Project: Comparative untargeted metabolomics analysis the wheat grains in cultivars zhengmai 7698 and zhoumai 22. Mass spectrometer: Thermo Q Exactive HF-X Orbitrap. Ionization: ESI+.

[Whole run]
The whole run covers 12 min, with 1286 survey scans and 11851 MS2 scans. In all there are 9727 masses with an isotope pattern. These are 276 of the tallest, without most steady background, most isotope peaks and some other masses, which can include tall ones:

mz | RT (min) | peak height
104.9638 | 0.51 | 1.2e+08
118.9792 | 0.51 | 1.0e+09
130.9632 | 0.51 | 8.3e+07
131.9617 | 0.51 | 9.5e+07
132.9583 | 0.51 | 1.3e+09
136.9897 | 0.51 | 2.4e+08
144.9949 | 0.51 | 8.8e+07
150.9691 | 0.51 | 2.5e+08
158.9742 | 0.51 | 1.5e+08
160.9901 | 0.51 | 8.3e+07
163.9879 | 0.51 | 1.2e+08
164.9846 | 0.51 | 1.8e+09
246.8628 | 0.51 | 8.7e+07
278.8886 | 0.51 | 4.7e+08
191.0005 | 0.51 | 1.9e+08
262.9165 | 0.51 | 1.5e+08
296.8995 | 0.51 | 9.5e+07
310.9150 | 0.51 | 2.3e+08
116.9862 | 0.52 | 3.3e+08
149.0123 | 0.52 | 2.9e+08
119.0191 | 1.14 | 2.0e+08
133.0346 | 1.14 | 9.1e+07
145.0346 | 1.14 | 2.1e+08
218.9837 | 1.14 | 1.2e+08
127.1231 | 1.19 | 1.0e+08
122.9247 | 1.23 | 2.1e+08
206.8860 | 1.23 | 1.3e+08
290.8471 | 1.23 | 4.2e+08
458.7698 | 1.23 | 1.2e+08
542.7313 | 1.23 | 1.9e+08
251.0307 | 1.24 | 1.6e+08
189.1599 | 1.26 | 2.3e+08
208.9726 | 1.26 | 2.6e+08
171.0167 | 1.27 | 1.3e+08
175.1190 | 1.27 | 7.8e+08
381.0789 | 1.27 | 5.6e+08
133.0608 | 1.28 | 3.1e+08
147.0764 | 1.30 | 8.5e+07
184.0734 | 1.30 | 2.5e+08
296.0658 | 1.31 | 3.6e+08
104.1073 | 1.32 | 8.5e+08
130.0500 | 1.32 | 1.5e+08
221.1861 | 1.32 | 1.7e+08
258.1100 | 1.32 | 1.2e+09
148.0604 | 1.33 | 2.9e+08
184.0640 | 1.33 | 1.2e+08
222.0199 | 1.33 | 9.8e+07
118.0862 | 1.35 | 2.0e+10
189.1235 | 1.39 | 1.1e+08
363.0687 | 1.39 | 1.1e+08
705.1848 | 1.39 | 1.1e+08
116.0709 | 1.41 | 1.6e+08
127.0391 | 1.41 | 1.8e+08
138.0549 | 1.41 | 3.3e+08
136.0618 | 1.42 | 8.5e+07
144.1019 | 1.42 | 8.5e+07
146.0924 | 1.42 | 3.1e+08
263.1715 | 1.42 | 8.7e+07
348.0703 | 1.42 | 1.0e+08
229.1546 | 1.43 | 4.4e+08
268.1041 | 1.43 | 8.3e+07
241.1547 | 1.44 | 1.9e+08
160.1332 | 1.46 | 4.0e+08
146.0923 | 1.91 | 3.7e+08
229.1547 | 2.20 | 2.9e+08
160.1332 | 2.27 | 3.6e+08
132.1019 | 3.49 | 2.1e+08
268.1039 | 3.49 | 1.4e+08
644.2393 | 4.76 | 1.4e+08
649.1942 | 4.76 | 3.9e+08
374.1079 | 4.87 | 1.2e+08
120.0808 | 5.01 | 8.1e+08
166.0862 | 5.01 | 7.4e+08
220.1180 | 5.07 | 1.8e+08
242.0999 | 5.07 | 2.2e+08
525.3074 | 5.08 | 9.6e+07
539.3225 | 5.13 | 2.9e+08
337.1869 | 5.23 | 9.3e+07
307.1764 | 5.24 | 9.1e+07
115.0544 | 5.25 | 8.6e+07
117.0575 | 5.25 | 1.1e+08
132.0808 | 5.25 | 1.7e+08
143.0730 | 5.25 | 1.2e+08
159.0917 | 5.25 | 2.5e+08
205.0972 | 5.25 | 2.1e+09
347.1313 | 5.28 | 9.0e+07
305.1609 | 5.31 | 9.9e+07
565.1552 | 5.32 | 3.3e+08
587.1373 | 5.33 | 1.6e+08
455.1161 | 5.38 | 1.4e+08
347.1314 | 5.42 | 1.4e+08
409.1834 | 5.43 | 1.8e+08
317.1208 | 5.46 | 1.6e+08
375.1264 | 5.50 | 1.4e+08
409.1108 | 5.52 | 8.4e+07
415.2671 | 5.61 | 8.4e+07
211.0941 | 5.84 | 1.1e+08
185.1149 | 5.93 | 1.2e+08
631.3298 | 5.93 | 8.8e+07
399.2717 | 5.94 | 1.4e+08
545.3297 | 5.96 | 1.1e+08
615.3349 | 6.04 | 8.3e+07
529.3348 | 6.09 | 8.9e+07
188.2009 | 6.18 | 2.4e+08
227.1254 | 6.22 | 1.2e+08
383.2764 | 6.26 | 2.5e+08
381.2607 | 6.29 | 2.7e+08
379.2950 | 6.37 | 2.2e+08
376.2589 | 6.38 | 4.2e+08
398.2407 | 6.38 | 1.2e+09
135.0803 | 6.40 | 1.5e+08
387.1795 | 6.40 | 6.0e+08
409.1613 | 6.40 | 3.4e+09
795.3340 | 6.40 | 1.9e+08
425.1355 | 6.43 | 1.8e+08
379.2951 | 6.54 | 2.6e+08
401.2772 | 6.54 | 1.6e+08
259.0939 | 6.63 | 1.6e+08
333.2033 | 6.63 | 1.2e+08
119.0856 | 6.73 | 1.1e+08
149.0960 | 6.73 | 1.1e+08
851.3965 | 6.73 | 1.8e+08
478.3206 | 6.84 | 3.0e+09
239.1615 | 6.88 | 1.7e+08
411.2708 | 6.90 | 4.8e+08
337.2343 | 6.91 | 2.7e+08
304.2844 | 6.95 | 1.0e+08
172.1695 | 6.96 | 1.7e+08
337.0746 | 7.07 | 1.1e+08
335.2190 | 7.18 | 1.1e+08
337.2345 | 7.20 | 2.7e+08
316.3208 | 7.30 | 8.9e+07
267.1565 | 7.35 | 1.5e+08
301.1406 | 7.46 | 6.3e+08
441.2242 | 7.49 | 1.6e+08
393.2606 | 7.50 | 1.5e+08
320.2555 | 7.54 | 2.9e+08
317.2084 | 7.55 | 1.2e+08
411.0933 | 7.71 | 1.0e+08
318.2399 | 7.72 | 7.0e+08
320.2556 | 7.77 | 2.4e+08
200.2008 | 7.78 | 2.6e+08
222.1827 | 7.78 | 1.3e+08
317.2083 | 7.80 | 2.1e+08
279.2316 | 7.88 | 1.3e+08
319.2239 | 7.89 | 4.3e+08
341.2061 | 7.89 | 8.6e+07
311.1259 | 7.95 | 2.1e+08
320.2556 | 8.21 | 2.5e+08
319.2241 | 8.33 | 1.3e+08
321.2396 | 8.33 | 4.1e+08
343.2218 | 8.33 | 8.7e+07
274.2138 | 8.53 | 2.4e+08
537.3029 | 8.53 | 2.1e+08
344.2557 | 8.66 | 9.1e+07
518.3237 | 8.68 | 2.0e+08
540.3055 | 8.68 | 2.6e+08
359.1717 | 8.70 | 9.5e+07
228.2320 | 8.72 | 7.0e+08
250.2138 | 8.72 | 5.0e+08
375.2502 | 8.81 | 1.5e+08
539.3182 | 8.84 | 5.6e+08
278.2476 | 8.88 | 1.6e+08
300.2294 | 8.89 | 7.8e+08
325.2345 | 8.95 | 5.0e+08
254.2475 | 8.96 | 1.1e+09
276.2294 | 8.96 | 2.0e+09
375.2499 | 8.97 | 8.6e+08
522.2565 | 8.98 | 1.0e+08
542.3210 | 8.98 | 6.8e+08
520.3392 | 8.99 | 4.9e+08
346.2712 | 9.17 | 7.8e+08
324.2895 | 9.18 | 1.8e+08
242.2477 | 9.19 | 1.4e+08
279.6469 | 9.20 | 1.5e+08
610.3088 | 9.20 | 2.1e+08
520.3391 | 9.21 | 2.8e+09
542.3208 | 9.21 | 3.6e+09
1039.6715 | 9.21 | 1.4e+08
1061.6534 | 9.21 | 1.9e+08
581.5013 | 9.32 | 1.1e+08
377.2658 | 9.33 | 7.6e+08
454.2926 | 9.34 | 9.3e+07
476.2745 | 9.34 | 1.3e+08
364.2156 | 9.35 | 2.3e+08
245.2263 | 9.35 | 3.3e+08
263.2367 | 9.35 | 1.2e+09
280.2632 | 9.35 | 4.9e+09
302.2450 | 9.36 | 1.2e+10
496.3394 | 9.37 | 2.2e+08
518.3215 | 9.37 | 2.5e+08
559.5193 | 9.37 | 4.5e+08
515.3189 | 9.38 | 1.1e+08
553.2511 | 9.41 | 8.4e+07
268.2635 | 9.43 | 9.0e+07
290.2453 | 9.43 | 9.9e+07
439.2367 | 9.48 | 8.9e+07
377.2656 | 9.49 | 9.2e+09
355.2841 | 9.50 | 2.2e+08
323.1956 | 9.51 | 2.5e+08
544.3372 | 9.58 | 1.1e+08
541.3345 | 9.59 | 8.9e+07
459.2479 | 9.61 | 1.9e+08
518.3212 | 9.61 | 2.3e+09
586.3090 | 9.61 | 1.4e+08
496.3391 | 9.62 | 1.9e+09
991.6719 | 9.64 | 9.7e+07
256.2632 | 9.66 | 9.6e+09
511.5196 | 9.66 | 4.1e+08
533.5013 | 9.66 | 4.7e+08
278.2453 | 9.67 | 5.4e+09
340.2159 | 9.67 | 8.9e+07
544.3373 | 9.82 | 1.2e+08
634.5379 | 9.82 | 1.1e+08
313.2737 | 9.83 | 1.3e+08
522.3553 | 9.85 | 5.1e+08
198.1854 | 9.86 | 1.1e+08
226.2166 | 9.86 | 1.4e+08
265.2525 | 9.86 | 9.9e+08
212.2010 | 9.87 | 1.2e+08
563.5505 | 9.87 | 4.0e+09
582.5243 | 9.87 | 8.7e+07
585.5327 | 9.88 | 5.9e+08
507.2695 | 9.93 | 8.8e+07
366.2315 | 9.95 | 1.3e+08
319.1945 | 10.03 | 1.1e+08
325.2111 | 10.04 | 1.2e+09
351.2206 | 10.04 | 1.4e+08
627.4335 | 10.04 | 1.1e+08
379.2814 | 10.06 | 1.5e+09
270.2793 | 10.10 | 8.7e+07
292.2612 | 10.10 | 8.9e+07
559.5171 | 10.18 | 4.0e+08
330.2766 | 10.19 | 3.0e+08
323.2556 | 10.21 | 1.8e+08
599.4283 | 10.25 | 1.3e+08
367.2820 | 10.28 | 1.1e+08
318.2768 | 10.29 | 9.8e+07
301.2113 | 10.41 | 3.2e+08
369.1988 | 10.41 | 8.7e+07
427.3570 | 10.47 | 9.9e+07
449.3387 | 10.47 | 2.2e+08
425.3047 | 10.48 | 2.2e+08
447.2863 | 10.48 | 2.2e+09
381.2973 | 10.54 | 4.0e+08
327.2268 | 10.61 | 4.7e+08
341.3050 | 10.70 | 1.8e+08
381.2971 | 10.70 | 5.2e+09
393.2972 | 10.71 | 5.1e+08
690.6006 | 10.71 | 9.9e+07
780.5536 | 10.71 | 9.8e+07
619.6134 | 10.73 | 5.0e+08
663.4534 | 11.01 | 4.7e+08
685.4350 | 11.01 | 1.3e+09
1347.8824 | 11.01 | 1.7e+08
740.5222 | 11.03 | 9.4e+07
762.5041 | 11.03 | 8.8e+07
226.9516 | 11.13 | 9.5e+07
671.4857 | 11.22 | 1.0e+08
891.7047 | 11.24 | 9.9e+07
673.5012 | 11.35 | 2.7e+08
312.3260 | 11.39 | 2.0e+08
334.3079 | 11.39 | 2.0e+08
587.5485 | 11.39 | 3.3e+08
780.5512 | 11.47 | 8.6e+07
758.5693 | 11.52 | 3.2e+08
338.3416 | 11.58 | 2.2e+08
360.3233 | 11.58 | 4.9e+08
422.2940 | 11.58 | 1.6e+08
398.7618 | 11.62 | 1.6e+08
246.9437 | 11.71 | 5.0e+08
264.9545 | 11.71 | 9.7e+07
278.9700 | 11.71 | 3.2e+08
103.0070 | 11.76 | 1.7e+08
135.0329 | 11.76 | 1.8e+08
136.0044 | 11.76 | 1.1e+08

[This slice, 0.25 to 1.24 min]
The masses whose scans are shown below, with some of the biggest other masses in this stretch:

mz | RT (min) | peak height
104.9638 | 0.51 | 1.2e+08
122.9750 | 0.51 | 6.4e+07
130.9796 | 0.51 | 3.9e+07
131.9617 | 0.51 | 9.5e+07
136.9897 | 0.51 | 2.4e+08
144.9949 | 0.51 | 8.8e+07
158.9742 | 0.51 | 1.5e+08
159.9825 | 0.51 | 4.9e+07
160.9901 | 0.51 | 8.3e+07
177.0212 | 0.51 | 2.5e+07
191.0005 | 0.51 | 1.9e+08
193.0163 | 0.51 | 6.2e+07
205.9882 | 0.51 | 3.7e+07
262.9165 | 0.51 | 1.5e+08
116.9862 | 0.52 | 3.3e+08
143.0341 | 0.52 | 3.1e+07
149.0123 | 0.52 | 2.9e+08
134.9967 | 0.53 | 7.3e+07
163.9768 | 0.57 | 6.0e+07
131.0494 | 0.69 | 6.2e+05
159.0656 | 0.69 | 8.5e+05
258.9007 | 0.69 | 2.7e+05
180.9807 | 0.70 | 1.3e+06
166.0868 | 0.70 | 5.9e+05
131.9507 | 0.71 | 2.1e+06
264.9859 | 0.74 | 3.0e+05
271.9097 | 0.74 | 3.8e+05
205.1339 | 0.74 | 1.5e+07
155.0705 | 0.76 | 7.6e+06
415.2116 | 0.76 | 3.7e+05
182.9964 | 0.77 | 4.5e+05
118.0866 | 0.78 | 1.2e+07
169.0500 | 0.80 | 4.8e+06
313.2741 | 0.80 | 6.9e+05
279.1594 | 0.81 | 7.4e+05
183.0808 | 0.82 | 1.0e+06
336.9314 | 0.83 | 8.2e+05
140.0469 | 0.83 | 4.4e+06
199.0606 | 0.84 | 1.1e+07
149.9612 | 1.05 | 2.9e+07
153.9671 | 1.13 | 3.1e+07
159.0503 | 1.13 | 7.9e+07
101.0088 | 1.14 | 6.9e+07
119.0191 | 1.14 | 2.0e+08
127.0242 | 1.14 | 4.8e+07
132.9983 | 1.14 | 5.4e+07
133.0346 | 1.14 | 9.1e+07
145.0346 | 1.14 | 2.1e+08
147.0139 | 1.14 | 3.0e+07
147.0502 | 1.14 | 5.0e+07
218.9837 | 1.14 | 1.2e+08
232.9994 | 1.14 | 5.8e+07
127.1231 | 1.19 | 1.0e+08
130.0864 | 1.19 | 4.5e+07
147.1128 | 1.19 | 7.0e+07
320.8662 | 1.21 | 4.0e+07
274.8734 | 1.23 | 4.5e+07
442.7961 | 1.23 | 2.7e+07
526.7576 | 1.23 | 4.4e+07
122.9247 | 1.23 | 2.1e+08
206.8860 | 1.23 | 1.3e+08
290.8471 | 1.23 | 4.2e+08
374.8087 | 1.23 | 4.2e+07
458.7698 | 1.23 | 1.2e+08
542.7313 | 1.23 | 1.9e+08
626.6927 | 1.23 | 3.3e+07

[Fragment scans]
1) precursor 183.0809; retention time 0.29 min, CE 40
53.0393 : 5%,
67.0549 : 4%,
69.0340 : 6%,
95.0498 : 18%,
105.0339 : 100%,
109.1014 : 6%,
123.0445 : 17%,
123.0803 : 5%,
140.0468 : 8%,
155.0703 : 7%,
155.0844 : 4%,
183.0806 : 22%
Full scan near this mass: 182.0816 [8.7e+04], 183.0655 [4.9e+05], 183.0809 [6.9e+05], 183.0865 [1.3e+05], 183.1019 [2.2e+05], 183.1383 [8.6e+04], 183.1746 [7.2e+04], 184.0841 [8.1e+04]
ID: Assigned ions: 105.0339 C7H5O+, 95.0498 C6H7O+, 69.0340 C4H5O+, 53.0393 C4H5+. Ion C13H11O+, likely [M+H]+ of C13H10O; structure open. (p = 0.92). Class: Benzene and substituted derivatives.
Structure candidates for C13H10O [M+H]+, most likely first: Benzophenone, O=C(c1ccccc1)c1ccccc1 41% | other 59%

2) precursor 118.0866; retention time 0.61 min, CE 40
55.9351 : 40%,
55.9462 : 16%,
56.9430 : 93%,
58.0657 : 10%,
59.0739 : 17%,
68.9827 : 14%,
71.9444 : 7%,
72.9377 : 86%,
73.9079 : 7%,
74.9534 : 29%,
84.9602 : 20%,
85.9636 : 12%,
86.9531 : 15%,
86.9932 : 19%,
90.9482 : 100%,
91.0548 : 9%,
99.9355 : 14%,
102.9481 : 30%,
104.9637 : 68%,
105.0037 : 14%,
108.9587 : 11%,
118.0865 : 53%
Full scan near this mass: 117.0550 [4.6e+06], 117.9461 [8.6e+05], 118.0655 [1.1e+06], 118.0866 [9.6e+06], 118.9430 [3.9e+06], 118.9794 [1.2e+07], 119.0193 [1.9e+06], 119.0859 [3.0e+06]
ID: Reads as inorganic or metal-containing ion. This scan alone may not settle the call. (p = 0.78)

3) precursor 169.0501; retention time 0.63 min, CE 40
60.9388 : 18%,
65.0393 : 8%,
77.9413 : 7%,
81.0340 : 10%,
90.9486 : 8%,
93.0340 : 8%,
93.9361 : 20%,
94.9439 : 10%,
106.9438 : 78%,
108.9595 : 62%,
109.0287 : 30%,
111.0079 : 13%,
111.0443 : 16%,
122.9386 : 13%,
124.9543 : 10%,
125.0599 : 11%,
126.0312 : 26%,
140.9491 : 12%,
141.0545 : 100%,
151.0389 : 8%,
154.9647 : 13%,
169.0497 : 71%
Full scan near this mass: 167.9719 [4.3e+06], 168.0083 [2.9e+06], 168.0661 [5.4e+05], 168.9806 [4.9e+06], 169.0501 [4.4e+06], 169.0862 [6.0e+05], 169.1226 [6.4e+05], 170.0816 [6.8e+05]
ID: Precursor loses CO to 141.0545, C2H4O2 to 109.0287. Assigned product ions: 141.0545 C7H9O3+, 111.0443 C6H7O2+, 109.0287 C6H5O2+. Ion formula C8H9O4+; adduct and structure open. The spectrum may be mixed.

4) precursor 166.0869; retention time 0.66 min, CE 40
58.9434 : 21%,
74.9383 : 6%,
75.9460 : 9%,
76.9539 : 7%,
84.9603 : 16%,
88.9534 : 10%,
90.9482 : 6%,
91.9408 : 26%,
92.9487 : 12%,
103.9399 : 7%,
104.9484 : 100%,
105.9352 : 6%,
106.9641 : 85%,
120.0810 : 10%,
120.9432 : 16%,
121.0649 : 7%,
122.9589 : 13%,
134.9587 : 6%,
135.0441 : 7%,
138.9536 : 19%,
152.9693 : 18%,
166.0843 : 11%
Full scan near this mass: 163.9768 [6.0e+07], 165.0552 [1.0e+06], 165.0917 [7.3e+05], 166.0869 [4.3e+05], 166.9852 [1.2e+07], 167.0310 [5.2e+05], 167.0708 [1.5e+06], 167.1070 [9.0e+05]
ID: Low-mass fragments fit 121.0649 C8H9O+, 120.0810 C8H10N+. The spectrum may be mixed.

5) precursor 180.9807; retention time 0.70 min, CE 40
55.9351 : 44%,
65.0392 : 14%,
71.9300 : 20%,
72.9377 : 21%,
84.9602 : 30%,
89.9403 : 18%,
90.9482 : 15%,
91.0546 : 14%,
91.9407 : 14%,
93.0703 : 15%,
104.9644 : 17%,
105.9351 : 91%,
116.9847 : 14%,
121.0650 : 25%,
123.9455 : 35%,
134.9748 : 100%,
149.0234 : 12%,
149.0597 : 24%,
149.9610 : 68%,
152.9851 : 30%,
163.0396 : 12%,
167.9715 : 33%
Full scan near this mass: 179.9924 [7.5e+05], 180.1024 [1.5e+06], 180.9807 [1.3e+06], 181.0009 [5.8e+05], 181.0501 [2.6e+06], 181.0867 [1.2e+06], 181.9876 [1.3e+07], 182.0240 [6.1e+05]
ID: Reads as inorganic or metal-containing ion. (p = 0.80) The spectrum may be mixed.

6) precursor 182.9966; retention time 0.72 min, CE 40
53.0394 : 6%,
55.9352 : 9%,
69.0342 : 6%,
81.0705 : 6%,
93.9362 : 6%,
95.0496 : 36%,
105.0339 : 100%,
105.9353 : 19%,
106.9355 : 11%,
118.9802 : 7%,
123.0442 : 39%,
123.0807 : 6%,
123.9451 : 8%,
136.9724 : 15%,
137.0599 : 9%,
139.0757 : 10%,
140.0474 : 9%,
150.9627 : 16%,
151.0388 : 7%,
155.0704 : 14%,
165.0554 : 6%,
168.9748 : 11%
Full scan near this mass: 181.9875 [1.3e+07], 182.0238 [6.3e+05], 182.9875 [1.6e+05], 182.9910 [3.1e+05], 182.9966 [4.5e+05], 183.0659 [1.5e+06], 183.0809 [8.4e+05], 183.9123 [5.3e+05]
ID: No confident match or formula. The spectrum may be mixed.

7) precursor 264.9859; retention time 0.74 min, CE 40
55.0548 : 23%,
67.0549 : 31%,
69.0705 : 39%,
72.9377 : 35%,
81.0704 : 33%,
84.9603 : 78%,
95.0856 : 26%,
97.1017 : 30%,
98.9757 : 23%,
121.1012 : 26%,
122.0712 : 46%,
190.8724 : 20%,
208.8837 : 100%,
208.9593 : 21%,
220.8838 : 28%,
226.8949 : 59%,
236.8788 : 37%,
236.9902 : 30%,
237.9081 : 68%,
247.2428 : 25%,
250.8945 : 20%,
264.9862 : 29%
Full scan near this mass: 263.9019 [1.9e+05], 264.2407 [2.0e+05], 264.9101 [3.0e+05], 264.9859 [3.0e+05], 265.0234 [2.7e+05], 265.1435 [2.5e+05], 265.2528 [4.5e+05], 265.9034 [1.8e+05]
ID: Low-mass fragments fit 55.0548 C4H7+. The spectrum may be mixed.

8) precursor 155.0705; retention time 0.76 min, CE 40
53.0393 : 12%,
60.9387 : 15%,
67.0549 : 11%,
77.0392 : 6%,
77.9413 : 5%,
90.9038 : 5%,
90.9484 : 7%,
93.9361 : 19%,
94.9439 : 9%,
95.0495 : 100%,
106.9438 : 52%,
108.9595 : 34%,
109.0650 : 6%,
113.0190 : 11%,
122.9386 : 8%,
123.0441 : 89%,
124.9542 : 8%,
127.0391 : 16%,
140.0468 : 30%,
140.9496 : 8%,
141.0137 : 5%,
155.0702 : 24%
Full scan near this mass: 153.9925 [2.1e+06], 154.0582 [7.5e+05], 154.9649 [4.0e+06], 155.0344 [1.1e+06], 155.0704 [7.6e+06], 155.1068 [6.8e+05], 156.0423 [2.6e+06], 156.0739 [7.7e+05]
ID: Assigned product ions: 127.0391 C6H7O3+, 123.0441 C7H7O2+, 95.0495 C6H7O+, 77.0392 C6H5+, 67.0549 C5H7+, 53.0393 C4H5+. Ion C8H11O3+, likely [M+H]+ of C8H10O3; structure open. (p = 0.99)

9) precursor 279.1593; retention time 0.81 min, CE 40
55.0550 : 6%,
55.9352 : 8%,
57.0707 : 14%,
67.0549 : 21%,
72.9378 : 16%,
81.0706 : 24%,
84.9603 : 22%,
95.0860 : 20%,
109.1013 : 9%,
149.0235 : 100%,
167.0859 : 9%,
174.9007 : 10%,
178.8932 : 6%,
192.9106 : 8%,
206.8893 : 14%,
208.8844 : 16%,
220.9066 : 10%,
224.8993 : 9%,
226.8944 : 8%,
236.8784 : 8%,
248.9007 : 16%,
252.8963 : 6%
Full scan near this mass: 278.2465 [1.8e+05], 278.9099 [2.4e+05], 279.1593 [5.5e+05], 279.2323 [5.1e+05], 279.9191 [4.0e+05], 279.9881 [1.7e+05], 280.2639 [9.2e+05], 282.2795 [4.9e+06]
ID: Ion formula C16H23O4+; adduct and structure open. (p = 0.99). Class: Benzene and substituted derivatives.
Structure candidates for C16H22O4 [M+H]+, most likely first: Dibutyl phthalate, CCCCOC(=O)c1ccccc1C(=O)OCCCC 34% | Diisobutyl phthalate, CC(C)COC(=O)c1ccccc1C(=O)OCC(C)C 5% | other 61%

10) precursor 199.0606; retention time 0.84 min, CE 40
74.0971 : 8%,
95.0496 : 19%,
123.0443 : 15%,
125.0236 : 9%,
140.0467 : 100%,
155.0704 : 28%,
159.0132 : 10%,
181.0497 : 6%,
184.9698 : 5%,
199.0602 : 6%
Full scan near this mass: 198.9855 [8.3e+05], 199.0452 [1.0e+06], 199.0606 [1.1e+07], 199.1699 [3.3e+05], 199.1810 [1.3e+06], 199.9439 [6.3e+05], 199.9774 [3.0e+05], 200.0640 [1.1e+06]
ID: Neutral formula C9H10O5 ([M+H]+); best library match Syringic acid, SMILES COc1cc(C(=O)O)cc(OC)c1O. (Benzenoids / Benzene and substituted derivatives)

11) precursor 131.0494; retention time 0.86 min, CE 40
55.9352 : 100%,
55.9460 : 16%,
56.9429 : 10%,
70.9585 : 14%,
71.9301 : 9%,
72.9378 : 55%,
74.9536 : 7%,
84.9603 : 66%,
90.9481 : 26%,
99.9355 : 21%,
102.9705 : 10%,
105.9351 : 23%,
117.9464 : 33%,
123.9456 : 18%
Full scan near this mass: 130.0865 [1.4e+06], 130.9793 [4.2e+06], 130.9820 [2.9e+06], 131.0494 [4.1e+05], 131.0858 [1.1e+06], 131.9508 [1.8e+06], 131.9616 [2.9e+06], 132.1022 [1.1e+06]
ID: Reads as inorganic or metal-containing ion. (p = 0.80) The spectrum may be mixed.

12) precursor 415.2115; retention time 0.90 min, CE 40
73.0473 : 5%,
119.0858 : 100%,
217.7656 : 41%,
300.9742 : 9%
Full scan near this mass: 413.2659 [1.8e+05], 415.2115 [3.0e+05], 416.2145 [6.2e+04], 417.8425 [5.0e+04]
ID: Ion formula C24H31O6+; adduct and structure open. (p = 0.92)

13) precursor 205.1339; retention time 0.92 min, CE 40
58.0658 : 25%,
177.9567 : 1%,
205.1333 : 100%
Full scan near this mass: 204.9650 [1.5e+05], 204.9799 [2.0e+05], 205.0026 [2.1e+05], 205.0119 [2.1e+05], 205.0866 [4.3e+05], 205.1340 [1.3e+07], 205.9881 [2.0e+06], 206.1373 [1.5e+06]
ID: Ion C12H17N2O+, likely [M+H]+ of C12H16N2O; structure open. (p = 0.93).
Structure candidates for C12H16N2O [M+H]+, most likely first: N-Methylcytisine, CN1CC2CC(C1)c1cccc(=O)n1C2 49% | other 51%

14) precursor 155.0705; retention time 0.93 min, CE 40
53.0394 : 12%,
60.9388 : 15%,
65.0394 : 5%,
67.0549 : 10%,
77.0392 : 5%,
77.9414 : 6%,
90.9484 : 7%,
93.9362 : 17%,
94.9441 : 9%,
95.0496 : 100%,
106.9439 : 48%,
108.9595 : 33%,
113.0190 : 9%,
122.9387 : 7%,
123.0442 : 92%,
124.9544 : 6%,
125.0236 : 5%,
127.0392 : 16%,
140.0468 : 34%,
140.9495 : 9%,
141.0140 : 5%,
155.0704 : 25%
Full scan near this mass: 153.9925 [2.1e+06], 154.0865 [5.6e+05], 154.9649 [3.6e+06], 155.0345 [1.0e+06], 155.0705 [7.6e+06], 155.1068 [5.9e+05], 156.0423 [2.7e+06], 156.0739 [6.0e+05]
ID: Fragment formulas: 127.0392 C6H7O3+, 123.0442 C7H7O2+, 95.0496 C6H7O+. Ion C8H11O3+, likely [M+H]+ of C8H10O3; structure open. (p = 0.99)

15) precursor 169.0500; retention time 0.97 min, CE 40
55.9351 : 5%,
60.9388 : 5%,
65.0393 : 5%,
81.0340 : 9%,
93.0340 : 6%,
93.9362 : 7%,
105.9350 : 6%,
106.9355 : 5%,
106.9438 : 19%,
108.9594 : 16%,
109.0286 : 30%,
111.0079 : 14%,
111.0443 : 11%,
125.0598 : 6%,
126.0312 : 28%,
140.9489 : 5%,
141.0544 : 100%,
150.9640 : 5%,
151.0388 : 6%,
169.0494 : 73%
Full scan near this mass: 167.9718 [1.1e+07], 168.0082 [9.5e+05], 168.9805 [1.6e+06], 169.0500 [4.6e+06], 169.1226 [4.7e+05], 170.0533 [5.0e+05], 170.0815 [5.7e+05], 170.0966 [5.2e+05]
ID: Ion formula C8H9O4+; adduct and structure open. (p = 1.00)

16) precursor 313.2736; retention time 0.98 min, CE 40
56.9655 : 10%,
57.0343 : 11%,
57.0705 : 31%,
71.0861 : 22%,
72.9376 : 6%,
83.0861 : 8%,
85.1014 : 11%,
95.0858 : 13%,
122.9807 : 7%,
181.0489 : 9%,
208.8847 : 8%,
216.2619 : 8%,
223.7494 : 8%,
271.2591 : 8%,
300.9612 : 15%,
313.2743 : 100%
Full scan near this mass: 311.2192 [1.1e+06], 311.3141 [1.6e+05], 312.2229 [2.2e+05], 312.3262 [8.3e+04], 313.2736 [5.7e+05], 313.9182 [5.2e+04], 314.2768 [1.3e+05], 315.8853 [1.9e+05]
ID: Ion formula C19H37O3+; adduct and structure open. (p = 0.94)

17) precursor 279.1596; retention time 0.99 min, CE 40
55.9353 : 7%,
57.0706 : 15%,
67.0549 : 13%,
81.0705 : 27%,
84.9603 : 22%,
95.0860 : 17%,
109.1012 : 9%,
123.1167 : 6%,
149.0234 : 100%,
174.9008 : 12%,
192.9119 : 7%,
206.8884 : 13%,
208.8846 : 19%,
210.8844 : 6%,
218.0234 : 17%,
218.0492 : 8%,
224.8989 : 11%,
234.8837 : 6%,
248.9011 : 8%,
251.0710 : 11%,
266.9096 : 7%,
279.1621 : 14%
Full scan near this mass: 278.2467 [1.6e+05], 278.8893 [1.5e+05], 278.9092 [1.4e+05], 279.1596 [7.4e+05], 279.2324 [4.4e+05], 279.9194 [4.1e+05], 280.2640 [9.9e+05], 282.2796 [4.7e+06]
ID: Peaks explained: 149.0234 C8H5O3+, 95.0860 C7H11+, 81.0705 C6H9+, 57.0706 C4H9+. Ion formula C16H23O4+; adduct and structure open. (p = 0.99). Class: Benzene and substituted derivatives.
Structure candidates for C16H22O4 [M+H]+, most likely first: Dibutyl phthalate, CCCCOC(=O)c1ccccc1C(=O)OCCCC 7% | Diisobutyl phthalate, CC(C)COC(=O)c1ccccc1C(=O)OCC(C)C 4% | other 89%

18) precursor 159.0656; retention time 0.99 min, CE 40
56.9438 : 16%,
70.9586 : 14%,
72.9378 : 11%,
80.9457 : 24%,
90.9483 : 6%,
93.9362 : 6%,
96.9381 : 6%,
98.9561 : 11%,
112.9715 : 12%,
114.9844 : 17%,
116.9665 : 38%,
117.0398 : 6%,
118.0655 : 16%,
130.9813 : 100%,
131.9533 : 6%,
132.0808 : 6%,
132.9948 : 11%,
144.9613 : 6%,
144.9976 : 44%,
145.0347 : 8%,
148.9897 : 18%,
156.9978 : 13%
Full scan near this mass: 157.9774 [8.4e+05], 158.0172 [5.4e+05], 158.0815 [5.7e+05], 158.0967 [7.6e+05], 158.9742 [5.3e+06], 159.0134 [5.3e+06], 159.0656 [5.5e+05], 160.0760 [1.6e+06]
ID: No confident match or formula. The spectrum may be mixed.

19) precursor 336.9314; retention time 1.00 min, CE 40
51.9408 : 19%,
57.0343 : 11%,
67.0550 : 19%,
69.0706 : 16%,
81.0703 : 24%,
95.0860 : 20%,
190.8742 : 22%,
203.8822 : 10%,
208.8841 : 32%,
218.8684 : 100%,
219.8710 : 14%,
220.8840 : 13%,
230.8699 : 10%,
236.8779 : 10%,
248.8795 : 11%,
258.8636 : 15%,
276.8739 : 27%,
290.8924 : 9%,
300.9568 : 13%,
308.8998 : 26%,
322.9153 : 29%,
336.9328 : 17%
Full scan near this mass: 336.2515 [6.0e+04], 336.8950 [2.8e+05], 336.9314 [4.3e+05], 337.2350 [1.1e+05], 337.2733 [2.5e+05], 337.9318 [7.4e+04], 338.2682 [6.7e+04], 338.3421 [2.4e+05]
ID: Reads as inorganic or metal-containing ion. (p = 0.80) The spectrum may be mixed.

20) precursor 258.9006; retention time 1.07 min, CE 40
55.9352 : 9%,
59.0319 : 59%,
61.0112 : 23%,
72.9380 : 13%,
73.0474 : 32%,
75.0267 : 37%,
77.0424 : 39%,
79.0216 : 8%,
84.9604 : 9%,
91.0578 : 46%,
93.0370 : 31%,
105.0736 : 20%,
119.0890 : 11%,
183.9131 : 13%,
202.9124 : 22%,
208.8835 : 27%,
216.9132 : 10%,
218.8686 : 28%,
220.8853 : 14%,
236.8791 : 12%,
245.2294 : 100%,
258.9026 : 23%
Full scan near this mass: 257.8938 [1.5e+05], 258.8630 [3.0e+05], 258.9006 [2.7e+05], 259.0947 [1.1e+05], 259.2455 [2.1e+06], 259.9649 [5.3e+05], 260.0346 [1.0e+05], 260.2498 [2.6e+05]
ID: No annotation. The spectrum may be mixed.

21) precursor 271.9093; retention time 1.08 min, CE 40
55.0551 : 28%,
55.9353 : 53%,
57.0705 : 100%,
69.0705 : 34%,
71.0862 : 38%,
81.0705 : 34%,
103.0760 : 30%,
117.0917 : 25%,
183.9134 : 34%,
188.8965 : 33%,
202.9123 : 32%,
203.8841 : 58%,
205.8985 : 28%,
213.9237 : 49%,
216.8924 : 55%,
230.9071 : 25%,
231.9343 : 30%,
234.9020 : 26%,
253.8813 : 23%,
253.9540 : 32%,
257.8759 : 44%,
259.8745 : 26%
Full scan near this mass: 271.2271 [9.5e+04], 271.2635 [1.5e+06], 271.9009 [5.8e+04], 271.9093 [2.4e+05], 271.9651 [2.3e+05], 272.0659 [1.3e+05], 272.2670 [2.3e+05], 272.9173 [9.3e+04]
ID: Reads as inorganic or metal-containing ion. (p = 0.80) The spectrum may be mixed.

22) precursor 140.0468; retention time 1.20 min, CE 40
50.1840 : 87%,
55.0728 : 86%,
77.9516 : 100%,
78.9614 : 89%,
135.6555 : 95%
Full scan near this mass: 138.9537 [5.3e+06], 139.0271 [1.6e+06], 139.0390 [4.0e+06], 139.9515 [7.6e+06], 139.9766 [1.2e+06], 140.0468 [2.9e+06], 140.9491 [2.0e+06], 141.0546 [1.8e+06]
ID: Best ion formula, uncertain: C3H11NO3P+. Some main peaks are unassigned, so the spectrum may be mixed. The spectrum may be mixed.

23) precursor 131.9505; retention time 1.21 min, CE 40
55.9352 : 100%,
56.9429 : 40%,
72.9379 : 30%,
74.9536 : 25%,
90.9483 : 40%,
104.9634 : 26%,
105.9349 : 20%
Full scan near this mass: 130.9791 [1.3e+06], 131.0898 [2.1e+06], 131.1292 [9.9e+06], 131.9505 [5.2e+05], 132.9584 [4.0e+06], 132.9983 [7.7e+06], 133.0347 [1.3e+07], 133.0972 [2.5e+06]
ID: Reads as inorganic or metal-containing ion. (p = 0.80) The spectrum may be mixed.

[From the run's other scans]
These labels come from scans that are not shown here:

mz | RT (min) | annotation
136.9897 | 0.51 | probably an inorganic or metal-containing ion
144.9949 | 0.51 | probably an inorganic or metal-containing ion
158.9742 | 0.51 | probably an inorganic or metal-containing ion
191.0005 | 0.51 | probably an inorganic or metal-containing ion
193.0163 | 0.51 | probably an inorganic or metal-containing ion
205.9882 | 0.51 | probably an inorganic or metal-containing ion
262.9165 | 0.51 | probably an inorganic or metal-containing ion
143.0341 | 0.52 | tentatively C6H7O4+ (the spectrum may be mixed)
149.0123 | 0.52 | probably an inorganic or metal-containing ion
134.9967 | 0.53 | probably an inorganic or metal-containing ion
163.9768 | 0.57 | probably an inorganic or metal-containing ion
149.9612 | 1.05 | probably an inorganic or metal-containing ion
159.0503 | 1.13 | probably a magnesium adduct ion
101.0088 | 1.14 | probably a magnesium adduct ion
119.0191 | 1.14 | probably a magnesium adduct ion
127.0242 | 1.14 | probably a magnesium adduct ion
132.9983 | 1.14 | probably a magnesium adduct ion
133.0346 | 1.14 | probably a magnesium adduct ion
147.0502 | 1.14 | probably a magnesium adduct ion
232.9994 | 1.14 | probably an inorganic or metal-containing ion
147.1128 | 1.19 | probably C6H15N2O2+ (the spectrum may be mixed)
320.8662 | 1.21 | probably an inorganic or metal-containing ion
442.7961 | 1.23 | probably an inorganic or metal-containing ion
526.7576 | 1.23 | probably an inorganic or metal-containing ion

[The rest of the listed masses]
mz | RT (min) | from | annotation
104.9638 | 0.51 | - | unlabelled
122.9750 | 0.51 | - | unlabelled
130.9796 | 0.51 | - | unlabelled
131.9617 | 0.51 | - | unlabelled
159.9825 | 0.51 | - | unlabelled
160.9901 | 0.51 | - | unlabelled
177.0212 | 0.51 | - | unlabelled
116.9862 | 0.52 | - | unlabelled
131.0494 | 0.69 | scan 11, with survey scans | probably an isotope peak of 129.0549
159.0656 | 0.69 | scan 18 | unlabelled
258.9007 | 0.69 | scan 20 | unlabelled
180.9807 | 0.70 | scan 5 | probably an inorganic or metal-containing ion
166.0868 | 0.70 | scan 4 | unlabelled
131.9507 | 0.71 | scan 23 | probably an inorganic or metal-containing ion
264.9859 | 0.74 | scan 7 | unlabelled
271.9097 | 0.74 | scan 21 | probably an inorganic or metal-containing ion
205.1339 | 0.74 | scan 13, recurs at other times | probably C12H16N2O [M+H]+ (perhaps background, or a peak's tail)
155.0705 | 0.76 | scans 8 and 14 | probably C8H10O3 [M+H]+
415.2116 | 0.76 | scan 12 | C24H31O6+
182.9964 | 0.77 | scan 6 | unlabelled
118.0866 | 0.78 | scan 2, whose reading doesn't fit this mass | unlabelled
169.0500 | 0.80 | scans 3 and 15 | probably C8H9O4+ (the spectrum may be mixed)
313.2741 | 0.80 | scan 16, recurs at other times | C19H37O3+ (perhaps background, or a peak's tail)
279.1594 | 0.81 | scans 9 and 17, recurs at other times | C16H23O4+ (perhaps background, or a peak's tail)
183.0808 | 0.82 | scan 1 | probably C13H10O [M+H]+
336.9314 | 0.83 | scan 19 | probably an inorganic or metal-containing ion
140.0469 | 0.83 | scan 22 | tentatively C3H11NO3P+ (the spectrum may be mixed)
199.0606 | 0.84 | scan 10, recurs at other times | putatively Syringic acid, C9H10O5 [M+H]+ (perhaps background, or a peak's tail)
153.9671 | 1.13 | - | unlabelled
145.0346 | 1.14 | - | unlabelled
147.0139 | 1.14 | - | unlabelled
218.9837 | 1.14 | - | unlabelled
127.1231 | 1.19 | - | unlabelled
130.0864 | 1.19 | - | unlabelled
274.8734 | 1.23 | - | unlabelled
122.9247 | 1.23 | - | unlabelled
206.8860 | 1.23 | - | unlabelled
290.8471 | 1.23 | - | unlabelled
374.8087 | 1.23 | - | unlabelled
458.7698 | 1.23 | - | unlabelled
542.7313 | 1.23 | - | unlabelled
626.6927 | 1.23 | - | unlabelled